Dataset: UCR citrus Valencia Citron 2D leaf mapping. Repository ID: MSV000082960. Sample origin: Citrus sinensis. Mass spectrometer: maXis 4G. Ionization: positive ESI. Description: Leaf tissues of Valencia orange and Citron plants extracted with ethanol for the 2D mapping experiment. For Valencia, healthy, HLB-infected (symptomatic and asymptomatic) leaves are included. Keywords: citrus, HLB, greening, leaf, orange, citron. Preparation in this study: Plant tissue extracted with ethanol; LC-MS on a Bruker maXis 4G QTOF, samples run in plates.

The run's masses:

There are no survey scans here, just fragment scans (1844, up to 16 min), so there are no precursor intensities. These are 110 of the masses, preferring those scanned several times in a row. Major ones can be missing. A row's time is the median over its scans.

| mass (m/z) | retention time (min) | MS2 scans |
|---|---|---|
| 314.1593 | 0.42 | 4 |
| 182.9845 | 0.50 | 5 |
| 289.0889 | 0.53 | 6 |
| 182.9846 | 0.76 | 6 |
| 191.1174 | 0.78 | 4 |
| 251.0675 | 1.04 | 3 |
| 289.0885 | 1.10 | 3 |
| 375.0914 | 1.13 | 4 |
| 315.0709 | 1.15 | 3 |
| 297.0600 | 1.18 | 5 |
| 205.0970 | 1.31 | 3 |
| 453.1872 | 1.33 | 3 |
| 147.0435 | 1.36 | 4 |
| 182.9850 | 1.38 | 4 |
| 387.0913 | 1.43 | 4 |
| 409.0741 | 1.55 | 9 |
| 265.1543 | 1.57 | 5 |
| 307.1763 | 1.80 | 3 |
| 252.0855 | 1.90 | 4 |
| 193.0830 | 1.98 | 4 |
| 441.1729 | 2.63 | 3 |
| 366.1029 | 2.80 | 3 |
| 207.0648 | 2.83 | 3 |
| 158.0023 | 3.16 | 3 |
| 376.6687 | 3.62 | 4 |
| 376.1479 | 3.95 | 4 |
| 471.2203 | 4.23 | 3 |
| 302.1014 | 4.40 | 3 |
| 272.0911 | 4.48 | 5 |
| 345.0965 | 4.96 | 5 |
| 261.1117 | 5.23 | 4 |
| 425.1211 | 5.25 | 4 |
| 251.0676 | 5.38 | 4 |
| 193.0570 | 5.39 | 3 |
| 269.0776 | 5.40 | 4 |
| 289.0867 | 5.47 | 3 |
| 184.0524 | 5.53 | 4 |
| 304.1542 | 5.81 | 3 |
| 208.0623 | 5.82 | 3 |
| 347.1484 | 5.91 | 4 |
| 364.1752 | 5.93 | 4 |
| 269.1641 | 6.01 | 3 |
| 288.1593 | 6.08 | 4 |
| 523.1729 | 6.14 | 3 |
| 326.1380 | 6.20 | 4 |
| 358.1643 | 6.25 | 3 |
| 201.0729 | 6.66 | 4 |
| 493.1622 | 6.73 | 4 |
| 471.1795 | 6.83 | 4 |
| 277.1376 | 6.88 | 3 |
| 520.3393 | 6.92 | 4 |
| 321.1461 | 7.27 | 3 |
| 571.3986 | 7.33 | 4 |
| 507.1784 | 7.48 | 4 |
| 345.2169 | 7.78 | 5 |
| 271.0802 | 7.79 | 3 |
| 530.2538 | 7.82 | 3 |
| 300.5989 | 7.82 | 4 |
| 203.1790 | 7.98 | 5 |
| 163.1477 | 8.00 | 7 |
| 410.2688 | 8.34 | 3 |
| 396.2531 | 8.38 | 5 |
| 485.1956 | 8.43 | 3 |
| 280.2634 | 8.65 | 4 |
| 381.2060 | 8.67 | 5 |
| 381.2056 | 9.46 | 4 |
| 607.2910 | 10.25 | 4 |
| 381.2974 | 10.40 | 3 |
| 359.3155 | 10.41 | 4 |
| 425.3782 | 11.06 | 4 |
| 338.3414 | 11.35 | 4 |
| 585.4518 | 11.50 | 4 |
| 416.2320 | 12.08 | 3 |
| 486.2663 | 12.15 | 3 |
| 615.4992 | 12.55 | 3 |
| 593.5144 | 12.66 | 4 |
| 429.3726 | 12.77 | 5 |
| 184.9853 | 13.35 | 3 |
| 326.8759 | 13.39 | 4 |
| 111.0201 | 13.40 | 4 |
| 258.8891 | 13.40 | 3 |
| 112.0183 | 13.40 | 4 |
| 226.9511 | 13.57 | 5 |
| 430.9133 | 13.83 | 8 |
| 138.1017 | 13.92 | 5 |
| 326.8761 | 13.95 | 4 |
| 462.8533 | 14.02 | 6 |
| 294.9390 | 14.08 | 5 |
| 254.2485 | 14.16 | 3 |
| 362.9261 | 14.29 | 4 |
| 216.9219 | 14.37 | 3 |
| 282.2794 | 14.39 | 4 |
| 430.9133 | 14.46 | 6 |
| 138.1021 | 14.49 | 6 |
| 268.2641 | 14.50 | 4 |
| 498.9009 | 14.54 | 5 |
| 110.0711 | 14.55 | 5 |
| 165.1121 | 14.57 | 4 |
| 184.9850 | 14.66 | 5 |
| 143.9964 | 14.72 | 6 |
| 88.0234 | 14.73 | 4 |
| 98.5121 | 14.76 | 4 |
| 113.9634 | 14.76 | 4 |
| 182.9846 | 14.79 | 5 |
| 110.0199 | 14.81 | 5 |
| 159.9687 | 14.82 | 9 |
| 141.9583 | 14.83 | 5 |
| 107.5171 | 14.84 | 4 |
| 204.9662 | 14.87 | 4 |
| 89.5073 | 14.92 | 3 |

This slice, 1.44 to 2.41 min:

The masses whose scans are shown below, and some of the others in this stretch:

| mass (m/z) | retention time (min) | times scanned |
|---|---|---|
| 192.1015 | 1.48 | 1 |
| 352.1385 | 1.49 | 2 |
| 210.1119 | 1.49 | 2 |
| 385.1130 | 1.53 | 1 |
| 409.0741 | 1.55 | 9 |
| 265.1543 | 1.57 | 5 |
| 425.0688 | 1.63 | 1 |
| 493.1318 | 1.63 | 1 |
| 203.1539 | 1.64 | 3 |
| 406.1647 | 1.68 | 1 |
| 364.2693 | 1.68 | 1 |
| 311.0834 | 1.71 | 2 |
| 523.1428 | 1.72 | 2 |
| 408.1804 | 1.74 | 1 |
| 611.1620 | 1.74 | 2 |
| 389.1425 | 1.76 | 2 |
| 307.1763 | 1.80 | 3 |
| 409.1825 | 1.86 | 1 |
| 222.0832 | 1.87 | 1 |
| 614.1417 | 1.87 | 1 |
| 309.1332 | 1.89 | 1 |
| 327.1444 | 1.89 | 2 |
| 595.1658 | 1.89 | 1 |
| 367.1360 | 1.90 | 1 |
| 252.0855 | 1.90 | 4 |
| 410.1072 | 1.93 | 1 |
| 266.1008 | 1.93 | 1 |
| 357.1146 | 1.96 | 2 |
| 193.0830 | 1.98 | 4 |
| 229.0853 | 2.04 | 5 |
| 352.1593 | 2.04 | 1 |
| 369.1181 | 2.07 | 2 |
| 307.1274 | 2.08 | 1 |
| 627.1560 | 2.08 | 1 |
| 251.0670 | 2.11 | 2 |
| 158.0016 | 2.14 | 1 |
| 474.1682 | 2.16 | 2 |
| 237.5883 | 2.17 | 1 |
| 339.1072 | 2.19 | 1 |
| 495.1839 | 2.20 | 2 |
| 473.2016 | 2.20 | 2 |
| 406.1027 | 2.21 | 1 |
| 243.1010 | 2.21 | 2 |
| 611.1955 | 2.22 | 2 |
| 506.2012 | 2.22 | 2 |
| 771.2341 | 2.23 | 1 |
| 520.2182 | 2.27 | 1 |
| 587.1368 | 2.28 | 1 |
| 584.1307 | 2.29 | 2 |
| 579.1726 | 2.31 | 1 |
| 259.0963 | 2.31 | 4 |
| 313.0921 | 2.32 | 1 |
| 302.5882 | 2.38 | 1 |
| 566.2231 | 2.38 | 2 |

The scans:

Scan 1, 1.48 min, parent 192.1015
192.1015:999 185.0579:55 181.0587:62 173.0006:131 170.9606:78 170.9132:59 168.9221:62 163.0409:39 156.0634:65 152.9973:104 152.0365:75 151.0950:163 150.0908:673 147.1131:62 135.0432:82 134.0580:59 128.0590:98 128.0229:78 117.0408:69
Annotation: The ion is C11H14NO2+.

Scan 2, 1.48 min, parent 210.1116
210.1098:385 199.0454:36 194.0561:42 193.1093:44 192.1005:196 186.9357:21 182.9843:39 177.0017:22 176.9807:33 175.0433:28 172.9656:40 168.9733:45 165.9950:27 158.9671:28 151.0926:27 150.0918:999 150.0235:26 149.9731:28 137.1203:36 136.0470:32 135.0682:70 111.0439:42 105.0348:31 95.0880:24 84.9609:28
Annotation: Ion C11H16NO3+, likely [M+H]+ of C11H15NO3; structure open.
Peaks: 111.0439: C6H7O2+ (loss of C5H9NO) | 150.0918: C9H12NO+ (loss of C2H4O2) | 192.1005: C11H14NO2+ (loss of H2O) | 210.1098: precursor

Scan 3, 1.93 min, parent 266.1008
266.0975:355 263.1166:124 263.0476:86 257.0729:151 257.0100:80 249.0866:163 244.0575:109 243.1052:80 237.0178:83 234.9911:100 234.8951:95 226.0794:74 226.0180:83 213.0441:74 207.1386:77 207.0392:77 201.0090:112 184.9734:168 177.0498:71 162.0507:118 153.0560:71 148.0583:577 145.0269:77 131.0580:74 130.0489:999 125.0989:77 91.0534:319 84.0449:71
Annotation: Ion C13H16NO5+, likely [M+H]+ of C13H15NO5; structure open.

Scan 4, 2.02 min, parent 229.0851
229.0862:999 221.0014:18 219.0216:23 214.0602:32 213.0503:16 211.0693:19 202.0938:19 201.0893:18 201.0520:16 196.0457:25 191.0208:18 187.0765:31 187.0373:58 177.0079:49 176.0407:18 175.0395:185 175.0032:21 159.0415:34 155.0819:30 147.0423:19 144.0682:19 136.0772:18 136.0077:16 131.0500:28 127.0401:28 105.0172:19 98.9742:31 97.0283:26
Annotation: The ion is C14H13O3+. A better scan would help confirm this.
Peaks: 97.0283: C5H5O2+ (loss of C9H8O) | 127.0401: C6H7O3+ (loss of C8H6) | 131.0500: C9H7O+ (loss of C5H6O2) | 175.0395: C10H7O3+ (loss of C4H6) | 187.0373: C11H7O3+ (loss of C3H6) | 187.0765: C12H11O2+ (loss of C2H2O) | 201.0893: C13H13O2+ (loss of CO) | 229.0862: precursor

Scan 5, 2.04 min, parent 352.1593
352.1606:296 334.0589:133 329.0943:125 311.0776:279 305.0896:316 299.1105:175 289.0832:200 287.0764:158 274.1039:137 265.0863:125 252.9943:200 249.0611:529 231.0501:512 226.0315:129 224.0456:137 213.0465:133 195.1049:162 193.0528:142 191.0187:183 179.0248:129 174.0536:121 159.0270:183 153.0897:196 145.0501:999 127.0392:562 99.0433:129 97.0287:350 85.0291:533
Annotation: Ion C14H26NO9+, likely [M+NH4]+ of C14H22O9; structure open. A better scan would help confirm this.
Peaks: 85.0291: C4H5O2+ | 97.0287: C5H5O2+ | 99.0433: C5H7O2+ | 127.0392: C6H7O3+ | 145.0501: C6H9O4+ | 153.0897: C9H13O2+ (loss of C5H13NO7) | 174.0536: C10H8NO2+ | 191.0187: C6H7O7+ (loss of C8H19NO2) | 249.0611: C9H13O8+ (loss of C5H13NO) | 299.1105: C14H19O7+ (loss of 2 H2O + NH3) | 352.1606: precursor

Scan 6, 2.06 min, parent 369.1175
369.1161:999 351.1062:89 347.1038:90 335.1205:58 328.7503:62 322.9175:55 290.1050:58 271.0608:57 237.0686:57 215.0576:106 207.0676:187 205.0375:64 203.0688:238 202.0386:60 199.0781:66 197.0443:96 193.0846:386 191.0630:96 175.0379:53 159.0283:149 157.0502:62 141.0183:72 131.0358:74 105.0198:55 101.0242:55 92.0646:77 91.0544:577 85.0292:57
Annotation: Best ion formula, uncertain: C17H21O9+.
Peaks: 85.0292: C4H5O2+ | 91.0544: C7H7+ | 101.0242: C4H5O3+ | 141.0183: C6H5O4+ | 157.0502: C7H9O4+ | 159.0283: C6H7O5+ | 175.0379: C10H7O3+ (loss of C7H14O6) | 193.0846: C11H13O3+ (loss of C6H8O6) | 197.0443: C9H9O5+ (loss of C8H12O4) | 203.0688: C12H11O3+ (loss of C5H10O6) | 271.0608: C15H11O5+ | 351.1062: C17H19O8+ (loss of H2O) | 369.1161: precursor

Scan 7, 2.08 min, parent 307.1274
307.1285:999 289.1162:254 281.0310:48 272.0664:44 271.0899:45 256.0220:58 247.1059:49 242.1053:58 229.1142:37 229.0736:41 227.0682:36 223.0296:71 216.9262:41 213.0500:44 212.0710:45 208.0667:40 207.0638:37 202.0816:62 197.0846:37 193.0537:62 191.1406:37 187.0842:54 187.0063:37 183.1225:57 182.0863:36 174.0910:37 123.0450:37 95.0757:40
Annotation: Losses from the precursor: H2O to 289.1162, C2H4O2 to 247.1059. Tentative formulas, best first: C15H19N2O5+ 0.44. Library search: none.

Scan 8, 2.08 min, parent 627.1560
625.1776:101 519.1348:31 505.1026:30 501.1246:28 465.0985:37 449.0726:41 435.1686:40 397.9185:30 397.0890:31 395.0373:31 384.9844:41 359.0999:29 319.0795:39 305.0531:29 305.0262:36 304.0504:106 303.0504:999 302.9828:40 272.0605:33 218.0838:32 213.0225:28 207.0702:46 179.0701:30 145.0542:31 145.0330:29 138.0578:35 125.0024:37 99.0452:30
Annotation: Ion C27H31O17+, likely [M+H]+ of C27H30O17; structure open.
Peaks: 303.0504: C15H11O7+ | 449.0726: C20H17O12+ (loss of C7H14O5)
Candidates for C27H30O17 [M+H]+, with the chance of each: 4% q-Gal-glu, O=c1c(OC2OC(CO)C(O)C(O)C2O)c(-c2ccc(O)c(O)c2)oc2cc(OC3OC(CO)C(O)C(O)C3O)cc(O)c12 | 4% Quercetin 3-gentiobioside, O=c1c(OC2OC(COC3OC(CO)C(O)C(O)C3O)C(O)C(O)C2O)c(-c2ccc(O)c(O)c2)oc2cc(O)cc(O)c12 | 4% Quercetin 3-O-sophoroside, O=c1c(OC2OC(CO)C(O)C(O)C2OC2OC(CO)C(O)C(O)C2O)c(-c2ccc(O)c(O)c2)oc2cc(O)cc(O)c12 | 88% none of these

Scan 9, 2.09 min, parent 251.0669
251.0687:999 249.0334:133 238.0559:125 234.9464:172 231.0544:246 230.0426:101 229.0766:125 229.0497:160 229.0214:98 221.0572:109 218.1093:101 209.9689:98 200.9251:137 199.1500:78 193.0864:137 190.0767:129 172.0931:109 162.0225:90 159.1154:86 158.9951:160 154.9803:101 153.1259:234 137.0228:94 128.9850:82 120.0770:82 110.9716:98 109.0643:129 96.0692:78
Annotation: The ion is C14H12NaO3+. This ion alone may not settle the call. Much of the strong signal is not assigned to this ion.

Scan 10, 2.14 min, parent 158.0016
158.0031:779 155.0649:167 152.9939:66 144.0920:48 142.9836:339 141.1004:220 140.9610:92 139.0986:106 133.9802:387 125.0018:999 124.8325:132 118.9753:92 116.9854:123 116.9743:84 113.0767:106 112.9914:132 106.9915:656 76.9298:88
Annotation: Reads as inorganic or metal-containing ion. A better scan would help confirm this.

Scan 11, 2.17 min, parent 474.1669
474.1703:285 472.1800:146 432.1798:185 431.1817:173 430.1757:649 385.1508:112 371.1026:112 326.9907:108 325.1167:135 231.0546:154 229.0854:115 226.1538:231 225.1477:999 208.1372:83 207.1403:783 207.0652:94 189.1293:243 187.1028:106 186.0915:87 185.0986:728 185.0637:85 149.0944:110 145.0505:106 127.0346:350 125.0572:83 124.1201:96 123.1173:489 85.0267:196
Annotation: Losses from the precursor: CO2 to 430.1757. Low-mass fragments fit 123.1173 C9H15+. Formula: undetermined. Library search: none.

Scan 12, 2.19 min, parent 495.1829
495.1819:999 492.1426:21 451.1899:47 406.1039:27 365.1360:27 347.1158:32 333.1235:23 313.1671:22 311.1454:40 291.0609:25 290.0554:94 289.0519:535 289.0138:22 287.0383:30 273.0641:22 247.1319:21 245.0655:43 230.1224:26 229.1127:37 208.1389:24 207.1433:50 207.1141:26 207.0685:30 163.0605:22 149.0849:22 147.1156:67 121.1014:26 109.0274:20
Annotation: Ion C22H32NaO11+, likely [M+Na]+ of C22H32O11; structure open. A better scan would help confirm this.
Peaks: 121.1014: C9H13+ | 163.0605: C6H11O5+ | 245.0655: C10H13O7+ | 289.0138: C8H10NaO10+ | 289.0519: C9H14NaO9+ | 311.1454: C14H24NaO6+ (loss of C8H8O5) | 313.1671: C16H25O6+ (loss of C6H7NaO5) | 451.1899: C21H32NaO9+ (loss of CO2) | 495.1819: precursor

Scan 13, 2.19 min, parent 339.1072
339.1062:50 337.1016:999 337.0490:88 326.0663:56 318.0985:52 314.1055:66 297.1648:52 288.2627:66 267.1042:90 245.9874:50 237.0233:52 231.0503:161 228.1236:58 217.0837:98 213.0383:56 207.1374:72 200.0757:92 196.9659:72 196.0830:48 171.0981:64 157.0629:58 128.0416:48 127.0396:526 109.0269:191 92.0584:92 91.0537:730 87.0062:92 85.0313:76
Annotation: Best ion formula, uncertain: C16H19O8+. A better scan would help confirm this.
Peaks: 87.0062: C3H3O3+ | 91.0537: C7H7+ | 109.0269: C6H5O2+ | 127.0396: C6H7O3+ | 207.1374: C13H19O2+ (loss of C3O6) | 213.0383: C9H9O6+ (loss of C7H10O2) | 217.0837: C13H13O3+ (loss of C3H6O5) | 231.0503: C9H11O7+ (loss of C7H8O) | 339.1062: precursor

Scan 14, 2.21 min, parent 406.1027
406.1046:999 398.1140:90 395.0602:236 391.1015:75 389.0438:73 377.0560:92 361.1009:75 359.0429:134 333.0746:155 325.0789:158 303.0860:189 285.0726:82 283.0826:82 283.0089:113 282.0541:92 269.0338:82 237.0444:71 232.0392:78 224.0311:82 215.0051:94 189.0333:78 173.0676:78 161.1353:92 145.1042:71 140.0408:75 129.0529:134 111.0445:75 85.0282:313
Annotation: Low-mass fragments fit 85.0282 C4H5O2+. Formula: undetermined. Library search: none.

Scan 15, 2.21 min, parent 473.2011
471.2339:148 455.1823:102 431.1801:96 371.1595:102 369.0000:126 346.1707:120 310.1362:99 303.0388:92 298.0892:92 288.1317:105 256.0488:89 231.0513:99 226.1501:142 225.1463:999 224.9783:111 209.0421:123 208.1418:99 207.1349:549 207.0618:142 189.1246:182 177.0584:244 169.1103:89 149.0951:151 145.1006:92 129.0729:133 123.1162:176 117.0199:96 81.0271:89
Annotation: Elutes with scan 12, and the two masses fit one molecule, C22H32O11, as [M+Na]+ there and [M+H]+ here. That would make the ion C22H33O11+.

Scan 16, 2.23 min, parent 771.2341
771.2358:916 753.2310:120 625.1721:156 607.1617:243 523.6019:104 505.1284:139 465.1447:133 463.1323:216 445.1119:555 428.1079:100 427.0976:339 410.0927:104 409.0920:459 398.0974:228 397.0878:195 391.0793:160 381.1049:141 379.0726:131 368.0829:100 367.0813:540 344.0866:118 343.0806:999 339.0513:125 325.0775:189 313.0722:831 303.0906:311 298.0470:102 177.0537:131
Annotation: [M+H]+ of C34H42O20; a weak lead is 7-O-[alpha-rhamnosyl-(1->2)-glucosyl]isoscoparin, COc1cc(-c2cc(=O)c3c(O)c(C4OC(CO)C(O)C(O)C4O)c(OC4OC(CO)C(O)C(O)C4OC4OC(C)C(O)C(O)C4O)cc3o2)ccc1O or something close to it. Class: Flavonoids.
Peaks: 177.0537: C10H9O3+ | 303.0906: C9H19O11+ | 313.0722: C17H13O6+ | 325.0775: C11H17O11+ | 339.0513: C18H11O7+ | 343.0806: C18H15O7+ | 367.0813: C20H15O7+ | 381.1049: C14H21O12+ | 391.0793: C22H15O7+ | 409.0920: C22H17O8+ | 445.1119: C22H21O10+ | 463.1323: C15H27O16+ | 465.1447: C15H29O16+ | 505.1284: C13H29O20+ | 607.1617: C28H31O15+ (loss of C6H12O5) | 625.1721: C28H33O16+ (loss of C6H10O4) | 771.2358: precursor

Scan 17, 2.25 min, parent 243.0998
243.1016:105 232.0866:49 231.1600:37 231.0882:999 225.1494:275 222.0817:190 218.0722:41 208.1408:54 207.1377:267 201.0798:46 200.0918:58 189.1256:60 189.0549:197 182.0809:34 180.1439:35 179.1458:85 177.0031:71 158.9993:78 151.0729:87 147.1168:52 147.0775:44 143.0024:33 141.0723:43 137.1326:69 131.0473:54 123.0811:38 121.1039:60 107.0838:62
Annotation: Best ion formula, uncertain: C15H15O3+. A better scan would help confirm this. Much of the strong signal is not assigned to this ion.

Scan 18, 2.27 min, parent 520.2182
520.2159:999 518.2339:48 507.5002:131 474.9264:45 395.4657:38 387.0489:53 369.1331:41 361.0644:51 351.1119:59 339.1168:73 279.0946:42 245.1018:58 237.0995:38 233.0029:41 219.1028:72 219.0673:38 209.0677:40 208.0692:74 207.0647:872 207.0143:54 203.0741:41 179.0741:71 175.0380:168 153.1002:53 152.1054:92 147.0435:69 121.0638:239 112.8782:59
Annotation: Ion C26H34NO10+, likely [M+H]+ of C26H33NO10; structure open. Class: Cinnamic acids and derivatives. A better scan would help confirm this.
Peaks: 121.0638: C8H9O+ | 147.0435: C9H7O2+ | 152.1054: C9H14NO+ | 175.0380: C10H7O3+ | 207.0143: C6H7O8+ | 207.0647: C11H11O4+ | 219.1028: C13H15O3+ | 245.1018: C11H17O6+ | 369.1331: C21H21O6+ (loss of C5H13NO4) | 520.2159: precursor
Candidates for C26H33NO10 [M+H]+, with the chance of each: 19% CNCCc1ccc(OC2OC(COC(=O)C=Cc3cc(OC)c(O)c(OC)c3)C(O)C(O)C2O)cc1 (in silico) | 81% none of these

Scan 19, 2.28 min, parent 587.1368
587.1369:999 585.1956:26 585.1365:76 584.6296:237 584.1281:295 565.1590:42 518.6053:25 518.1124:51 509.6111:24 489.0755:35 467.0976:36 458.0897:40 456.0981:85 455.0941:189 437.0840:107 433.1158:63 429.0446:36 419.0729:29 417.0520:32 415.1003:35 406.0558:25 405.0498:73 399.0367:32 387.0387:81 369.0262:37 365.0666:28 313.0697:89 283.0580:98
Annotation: Ion C26H28NaO14+, likely [M+Na]+ of C26H28O14; structure open.

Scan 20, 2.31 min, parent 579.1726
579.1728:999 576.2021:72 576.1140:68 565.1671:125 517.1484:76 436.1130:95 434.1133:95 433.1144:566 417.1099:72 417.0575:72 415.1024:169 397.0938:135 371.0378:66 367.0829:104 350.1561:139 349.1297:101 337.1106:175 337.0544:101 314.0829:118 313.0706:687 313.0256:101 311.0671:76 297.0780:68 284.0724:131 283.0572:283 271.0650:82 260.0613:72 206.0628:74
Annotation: [M+H]+ of C27H30O14; probably Vitexin-2''-O-rhamnoside, CC1OC(OC2C(c3c(O)cc(O)c4c(=O)cc(-c5ccc(O)cc5)oc34)OC(CO)C(O)C2O)C(O)C(O)C1O or a near isomer.
Peaks: 271.0650: C8H15O10+ | 283.0572: C16H11O5+ | 297.0780: C17H13O5+ | 311.0671: C21H11O3+ | 313.0706: C17H13O6+ | 337.0544: C15H13O9+ | 337.1106: C13H21O10+ | 349.1297: C18H21O7+ | 367.0829: C20H15O7+ | 371.0378: C18H11O9+ | 415.1024: C21H19O9+ (loss of C6H12O5) | 433.1144: C21H21O10+ (loss of C6H10O4) | 579.1728: precursor
Candidates for C27H30O14 [M+H]+, with the chance of each: 16% Vitexin-2''-O-rhamnoside, CC1OC(OC2C(c3c(O)cc(O)c4c(=O)cc(-c5ccc(O)cc5)oc34)OC(CO)C(O)C2O)C(O)C(O)C1O | 4% CC1OC(Oc2ccccc2-c2cc(=O)c3c(O)cc(O)c(C4OC(CO)C(O)C(O)C4O)c3o2)C(O)C(O)C1O | 80% none of these

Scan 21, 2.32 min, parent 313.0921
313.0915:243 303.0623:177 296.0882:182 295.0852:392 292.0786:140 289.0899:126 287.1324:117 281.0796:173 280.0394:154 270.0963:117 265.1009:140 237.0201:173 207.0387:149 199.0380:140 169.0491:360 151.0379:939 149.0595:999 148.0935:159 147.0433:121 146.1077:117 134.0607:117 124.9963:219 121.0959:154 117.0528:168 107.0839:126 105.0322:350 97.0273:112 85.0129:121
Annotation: Best ion formula, uncertain: C14H17O8+.

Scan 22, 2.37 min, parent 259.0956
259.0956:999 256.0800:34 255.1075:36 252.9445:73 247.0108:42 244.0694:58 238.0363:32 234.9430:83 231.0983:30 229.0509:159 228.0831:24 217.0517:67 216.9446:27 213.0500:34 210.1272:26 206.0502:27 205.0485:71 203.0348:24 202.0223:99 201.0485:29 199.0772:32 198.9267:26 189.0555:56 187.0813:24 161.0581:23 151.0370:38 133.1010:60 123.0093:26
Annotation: Best ion formula, uncertain: C15H15O4+.

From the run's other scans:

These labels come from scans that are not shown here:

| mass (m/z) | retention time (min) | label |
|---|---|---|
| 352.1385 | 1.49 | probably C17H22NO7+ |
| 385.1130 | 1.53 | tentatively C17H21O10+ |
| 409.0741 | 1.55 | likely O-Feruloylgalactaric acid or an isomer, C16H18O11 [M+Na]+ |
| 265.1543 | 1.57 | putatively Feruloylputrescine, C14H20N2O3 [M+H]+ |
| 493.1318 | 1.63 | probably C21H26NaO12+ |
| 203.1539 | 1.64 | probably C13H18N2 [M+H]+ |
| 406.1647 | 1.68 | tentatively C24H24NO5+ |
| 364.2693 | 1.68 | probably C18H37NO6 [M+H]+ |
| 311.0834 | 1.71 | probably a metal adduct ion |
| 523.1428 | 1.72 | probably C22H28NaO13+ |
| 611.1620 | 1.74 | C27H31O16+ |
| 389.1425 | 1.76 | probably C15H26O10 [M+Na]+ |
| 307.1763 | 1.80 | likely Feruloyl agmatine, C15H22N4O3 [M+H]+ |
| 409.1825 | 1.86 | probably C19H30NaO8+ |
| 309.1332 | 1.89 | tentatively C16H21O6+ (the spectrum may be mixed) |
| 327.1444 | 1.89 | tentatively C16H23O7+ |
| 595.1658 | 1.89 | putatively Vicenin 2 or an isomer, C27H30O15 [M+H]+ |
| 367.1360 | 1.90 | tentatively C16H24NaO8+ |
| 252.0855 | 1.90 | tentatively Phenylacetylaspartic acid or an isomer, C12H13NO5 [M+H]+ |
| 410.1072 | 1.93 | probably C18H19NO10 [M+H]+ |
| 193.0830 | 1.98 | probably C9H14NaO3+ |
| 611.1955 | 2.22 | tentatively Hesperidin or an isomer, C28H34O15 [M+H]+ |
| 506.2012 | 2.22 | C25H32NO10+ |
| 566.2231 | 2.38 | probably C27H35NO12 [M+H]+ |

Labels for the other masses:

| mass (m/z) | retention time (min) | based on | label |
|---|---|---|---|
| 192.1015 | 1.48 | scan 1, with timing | probably [M+H-H2O]+ of the molecule that gives 210.1119 (C11H15NO3) |
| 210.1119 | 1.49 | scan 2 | probably C11H15NO3 [M+H]+ |
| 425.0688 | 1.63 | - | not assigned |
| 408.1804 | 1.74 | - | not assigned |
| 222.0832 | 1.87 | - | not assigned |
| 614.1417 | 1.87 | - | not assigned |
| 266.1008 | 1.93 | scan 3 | probably C13H15NO5 [M+H]+ |
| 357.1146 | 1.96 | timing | probably [M+Na]+ of the molecule that gives 352.1593 (C14H22O9) |
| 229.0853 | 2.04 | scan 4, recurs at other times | probably C14H13O3+ (perhaps background, or a peak's tail) |
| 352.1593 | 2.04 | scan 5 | probably C14H22O9 [M+NH4]+ |
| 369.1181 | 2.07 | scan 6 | tentatively C17H21O9+ |
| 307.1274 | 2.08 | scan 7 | not assigned |
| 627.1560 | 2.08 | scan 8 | probably C27H30O17 [M+H]+ |
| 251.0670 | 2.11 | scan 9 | probably C14H12NaO3+ (the spectrum may be mixed) |
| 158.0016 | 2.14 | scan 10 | probably an inorganic or metal-containing ion |
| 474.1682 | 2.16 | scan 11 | not assigned |
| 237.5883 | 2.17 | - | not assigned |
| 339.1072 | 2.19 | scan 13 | tentatively C16H19O8+ |
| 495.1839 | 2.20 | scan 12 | probably C22H32O11 [M+Na]+ |
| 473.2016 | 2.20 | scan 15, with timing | probably [M+H]+ of the molecule that gives 495.1839 (C22H32O11) |
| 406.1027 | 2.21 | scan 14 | not assigned |
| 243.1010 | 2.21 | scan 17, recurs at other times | tentatively C15H15O3+ (the spectrum may be mixed) (perhaps background, or a peak's tail) |
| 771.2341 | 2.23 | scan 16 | tentatively 7-O-[alpha-rhamnosyl-(1->2)-glucosyl]isoscoparin or an isomer, C34H42O20 [M+H]+ |
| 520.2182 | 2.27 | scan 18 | probably C26H33NO10 [M+H]+ |
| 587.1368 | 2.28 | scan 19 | probably C26H28O14 [M+Na]+ |
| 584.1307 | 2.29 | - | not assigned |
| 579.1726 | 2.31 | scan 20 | likely Vitexin-2''-O-rhamnoside or an isomer, C27H30O14 [M+H]+ |
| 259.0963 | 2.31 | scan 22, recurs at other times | tentatively C15H15O4+ (perhaps background, or a peak's tail) |
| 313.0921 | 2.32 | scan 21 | tentatively C14H17O8+ |
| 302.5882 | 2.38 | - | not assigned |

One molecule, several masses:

- At 1.49 min, 2 masses probably come from one molecule, C11H15NO3: 210.1119 [M+H]+ and 192.1015 [M+H-H2O]+.
- At 2.04 min, 2 masses probably come from one molecule, C14H22O9: 352.1593 [M+NH4]+ and 357.1146 [M+Na]+.
- At 2.20 min, 2 masses probably come from one molecule, C22H32O11: 495.1839 [M+Na]+ and 473.2016 [M+H]+.